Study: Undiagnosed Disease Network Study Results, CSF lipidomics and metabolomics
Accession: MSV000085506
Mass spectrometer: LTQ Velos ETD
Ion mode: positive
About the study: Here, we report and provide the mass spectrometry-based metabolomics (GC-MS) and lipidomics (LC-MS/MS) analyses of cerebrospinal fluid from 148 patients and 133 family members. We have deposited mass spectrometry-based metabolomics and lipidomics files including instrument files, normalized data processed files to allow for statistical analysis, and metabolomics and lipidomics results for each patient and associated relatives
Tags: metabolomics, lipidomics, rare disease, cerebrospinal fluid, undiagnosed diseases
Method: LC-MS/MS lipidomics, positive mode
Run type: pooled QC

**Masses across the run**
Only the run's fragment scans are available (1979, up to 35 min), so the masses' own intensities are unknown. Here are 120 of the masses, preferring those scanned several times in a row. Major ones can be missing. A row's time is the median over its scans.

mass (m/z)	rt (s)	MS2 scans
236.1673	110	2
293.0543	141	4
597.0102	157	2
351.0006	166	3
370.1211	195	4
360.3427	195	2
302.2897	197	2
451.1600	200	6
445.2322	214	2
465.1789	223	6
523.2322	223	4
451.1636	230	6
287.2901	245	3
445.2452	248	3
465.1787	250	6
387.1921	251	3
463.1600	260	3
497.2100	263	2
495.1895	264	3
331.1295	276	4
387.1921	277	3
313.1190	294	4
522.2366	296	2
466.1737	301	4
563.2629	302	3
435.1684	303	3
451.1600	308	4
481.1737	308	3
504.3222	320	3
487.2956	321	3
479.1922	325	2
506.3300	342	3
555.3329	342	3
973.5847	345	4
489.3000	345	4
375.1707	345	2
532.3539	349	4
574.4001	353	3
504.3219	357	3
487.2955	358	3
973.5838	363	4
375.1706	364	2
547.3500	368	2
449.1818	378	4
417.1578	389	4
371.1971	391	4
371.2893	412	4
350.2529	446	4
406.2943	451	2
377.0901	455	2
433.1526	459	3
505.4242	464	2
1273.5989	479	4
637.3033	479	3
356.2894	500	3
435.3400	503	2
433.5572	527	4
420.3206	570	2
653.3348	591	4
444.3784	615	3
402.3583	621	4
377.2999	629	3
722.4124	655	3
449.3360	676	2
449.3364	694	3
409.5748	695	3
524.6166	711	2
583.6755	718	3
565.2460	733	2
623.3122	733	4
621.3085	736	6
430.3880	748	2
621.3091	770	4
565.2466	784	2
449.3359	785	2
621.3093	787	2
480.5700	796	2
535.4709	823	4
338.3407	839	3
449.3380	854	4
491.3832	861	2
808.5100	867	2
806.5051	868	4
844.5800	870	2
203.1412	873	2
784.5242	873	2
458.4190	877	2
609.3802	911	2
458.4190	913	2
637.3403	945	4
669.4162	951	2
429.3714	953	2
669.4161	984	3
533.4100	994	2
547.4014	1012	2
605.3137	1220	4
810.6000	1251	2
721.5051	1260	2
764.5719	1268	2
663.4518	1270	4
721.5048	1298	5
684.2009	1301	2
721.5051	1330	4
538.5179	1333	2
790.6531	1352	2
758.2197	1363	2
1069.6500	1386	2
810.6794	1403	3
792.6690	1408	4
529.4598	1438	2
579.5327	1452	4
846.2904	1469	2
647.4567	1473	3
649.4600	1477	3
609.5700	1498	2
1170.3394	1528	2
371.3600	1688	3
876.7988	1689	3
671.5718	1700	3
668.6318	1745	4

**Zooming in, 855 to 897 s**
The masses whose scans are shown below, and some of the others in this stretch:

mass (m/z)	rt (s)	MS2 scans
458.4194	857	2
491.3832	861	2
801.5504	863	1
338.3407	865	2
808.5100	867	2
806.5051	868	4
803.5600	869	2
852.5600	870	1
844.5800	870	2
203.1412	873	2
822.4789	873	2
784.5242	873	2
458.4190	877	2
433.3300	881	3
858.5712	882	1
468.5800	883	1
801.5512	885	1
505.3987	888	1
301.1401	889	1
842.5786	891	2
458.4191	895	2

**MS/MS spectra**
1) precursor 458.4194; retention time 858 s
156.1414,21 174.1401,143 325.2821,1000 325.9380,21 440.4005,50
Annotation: Tentative composition C27H56NO4+. A better scan would help confirm this. Much of the strong signal is not assigned to this ion.

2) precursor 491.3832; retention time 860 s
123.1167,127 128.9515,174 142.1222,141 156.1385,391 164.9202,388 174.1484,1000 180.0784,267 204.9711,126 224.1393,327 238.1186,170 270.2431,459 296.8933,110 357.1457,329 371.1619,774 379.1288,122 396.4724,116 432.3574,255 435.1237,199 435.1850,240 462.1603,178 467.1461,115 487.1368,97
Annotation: Small ions: 174.1484 C9H20NO2+, 156.1385 C9H18NO+, 142.1222 C8H16NO+, 123.1167 C9H15+.

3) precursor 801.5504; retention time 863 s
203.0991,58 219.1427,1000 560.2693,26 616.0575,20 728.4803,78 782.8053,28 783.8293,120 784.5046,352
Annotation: Tentative composition C48H73N4O6+. A better scan would help confirm this. Much of the strong signal is not assigned to this ion.

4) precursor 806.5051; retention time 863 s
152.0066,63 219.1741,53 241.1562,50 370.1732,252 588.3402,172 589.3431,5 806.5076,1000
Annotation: [M+Na]+ of C48H69N3O6; a weak lead is CC(C)Cc1cc(Cn2c(=O)n(Cc3cc(CC(C)C)c(O)c(C(C)(C)C)c3)c(=O)n(Cc3cc(CC(C)C)c(O)c(C(C)(C)C)c3)c2=O)cc(C(C)(C)C)c1O or something close to it.
Peak assignments: 152.0066 C3H3N3NaO3+; 219.1741 C15H23O+; 241.1562 C15H22NaO+; 370.1732 C18H25N3NaO4+; 806.5076 C48H69N3NaO6+ (precursor)

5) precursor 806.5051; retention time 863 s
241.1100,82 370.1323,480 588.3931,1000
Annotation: Likely formula C48H69N3O6 ([M+Na]+, ion C48H69N3NaO6+). A better scan would help confirm this.

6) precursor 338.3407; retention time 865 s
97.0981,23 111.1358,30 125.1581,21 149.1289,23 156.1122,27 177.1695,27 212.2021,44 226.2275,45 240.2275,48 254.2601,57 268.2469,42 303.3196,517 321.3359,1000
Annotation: Ion formula C22H44NO+; adduct and structure open. A better scan would help confirm this.

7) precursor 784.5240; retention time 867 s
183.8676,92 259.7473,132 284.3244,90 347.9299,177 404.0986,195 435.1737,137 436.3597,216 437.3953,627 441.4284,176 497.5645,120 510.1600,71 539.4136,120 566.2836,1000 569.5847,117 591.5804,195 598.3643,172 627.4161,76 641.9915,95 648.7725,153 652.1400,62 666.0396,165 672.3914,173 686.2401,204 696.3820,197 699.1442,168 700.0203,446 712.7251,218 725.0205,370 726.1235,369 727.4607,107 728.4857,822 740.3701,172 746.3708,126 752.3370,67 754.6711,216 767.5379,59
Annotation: Appears at about the same time as scan 4, and the two masses fit one molecule, C48H69N3O6, as [M+Na]+ there and [M+H]+ here. So this ion is probably C48H70N3O6+.

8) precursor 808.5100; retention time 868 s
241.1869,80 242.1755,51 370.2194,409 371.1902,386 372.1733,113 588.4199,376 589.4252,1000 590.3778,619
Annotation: Tentative composition C48H69N3NaO6+. What was isolated is the M+2 isotope of that ion.

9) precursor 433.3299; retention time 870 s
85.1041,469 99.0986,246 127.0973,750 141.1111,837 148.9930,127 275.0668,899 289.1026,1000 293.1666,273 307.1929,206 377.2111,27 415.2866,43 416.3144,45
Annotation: Tentative composition C27H45O4+. A better scan would help confirm this. Much of the strong signal is not assigned to this ion.

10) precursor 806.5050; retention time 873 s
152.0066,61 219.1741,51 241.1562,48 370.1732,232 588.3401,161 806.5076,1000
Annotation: [M+Na]+ of C48H69N3O6; a weak lead is CC(C)Cc1cc(Cn2c(=O)n(Cc3cc(CC(C)C)c(O)c(C(C)(C)C)c3)c(=O)n(Cc3cc(CC(C)C)c(O)c(C(C)(C)C)c3)c2=O)cc(C(C)(C)C)c1O or something close to it.
Peak assignments: 152.0066 C3H3N3NaO3+; 219.1741 C15H23O+; 241.1562 C15H22NaO+; 370.1732 C18H25N3NaO4+; 806.5076 C48H69N3NaO6+ (precursor)

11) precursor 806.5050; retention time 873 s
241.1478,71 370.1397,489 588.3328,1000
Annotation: Likely formula C48H69N3O6 ([M+Na]+, ion C48H69N3NaO6+). A better scan would help confirm this.
Peak assignments: 588.3328 C36H46NO6+

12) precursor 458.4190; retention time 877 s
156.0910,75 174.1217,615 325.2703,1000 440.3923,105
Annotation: Ion formula C27H56NO4+; adduct and structure open. A better scan would help confirm this. Much of the strong signal is not assigned to this ion.

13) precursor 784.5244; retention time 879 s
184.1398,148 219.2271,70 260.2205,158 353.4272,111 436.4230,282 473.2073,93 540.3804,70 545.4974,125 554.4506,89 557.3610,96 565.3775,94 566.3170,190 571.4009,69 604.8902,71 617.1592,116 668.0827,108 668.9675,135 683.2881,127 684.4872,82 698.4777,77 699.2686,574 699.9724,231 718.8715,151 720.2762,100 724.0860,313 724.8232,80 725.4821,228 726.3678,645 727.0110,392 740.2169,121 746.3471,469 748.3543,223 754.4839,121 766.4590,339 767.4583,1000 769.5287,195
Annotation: This mass peaks at the same time as that of scan 4, and together they fit one molecule, C48H69N3O6, as [M+Na]+ there and [M+H]+ here. That would make the ion C48H70N3O6+.

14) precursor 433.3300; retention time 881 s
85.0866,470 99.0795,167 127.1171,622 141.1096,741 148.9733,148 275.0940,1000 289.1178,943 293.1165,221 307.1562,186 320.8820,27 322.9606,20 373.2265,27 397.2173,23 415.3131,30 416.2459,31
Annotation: Tentative composition C27H45O4+. A better scan would help confirm this. Much of the strong signal is not assigned to this ion.

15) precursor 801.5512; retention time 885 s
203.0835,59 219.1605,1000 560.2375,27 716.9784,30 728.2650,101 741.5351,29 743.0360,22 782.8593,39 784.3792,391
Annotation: Likely formula C48H69N3O6 ([M+NH4]+, ion C48H73N4O6+). Likely class: Benzene and substituted derivatives. This ion alone may not settle the call.
Peak assignments: 219.1605 C12H19N4+

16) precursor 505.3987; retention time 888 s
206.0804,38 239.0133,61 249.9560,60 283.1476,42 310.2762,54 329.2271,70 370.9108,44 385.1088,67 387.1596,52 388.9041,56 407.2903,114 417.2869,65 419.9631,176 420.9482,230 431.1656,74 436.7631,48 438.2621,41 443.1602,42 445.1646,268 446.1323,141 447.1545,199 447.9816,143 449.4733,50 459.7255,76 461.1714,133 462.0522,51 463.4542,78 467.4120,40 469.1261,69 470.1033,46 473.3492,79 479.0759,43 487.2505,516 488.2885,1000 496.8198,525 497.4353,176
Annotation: Tentative composition C30H53N2O4+. A better scan would help confirm this. Much of the strong signal is not assigned to this ion.

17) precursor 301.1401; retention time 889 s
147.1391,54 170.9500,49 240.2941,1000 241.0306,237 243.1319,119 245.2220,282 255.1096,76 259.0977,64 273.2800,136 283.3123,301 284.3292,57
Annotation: Ion formula C16H22NaO4+; adduct and structure open. This ion alone may not settle the call.

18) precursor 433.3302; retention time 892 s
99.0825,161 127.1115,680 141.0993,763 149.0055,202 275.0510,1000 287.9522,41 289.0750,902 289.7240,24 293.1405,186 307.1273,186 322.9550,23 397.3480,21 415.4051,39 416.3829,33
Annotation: Tentative composition C27H45O4+. A better scan would help confirm this. Much of the strong signal is not assigned to this ion.

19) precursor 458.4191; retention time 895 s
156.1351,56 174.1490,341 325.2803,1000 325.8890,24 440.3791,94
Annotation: Ion formula C27H56NO4+; adduct and structure open. A better scan would help confirm this.

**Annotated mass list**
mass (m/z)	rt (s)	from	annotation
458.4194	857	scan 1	tentatively C27H56NO4+ (the spectrum may be mixed)
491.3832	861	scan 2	unlabelled
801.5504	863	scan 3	tentatively C48H73N4O6+ (the spectrum may be mixed)
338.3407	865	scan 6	probably C22H44NO+
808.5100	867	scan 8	perhaps an isotope peak of C48H69N3NaO6+
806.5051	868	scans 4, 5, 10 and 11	tentatively CC(C)Cc1cc(Cn2c(=O)n(Cc3cc(CC(C)C)c(O)c(C(C)(C)C)c3)c(=O)n(Cc3cc(CC(C)C)c(O)c(C(C)(C)C)c3)c2=O)cc(C(C)(C)C)c1O or an isomer, C48H69N3O6 [M+Na]+, usually a lab contaminant
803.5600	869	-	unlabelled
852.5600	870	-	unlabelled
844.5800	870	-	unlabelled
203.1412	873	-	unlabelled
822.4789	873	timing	probably [M+K]+ of the molecule that gives 806.5051 (C48H69N3O6), usually a lab contaminant
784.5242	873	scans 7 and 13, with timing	probably [M+H]+ of the molecule that gives 806.5051 (C48H69N3O6), usually a lab contaminant
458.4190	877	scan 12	probably C27H56NO4+ (the spectrum may be mixed)
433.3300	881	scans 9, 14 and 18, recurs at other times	tentatively C27H45O4+ (the spectrum may be mixed) (perhaps background, or a peak's tail)
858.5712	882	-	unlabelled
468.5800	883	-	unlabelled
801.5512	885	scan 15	probably C48H69N3O6 [M+NH4]+
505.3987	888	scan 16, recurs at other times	tentatively C30H53N2O4+ (the spectrum may be mixed) (perhaps background, or a peak's tail)
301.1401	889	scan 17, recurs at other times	probably C16H22NaO4+ (perhaps background, or a peak's tail)
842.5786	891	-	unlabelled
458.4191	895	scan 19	probably C27H56NO4+

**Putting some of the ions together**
- At 868 s, 3 masses probably come from one molecule, tentatively CC(C)Cc1cc(Cn2c(=O)n(Cc3cc(CC(C)C)c(O)c(C(C)(C)C)c3)c(=O)n(Cc3cc(CC(C)C)c(O)c(C(C)(C)C)c3)c2=O)cc(C(C)(C)C)c1O or an isomer (C48H69N3O6), usually a lab contaminant: 806.5051 [M+Na]+, 784.5242 [M+H]+ and 822.4789 [M+K]+.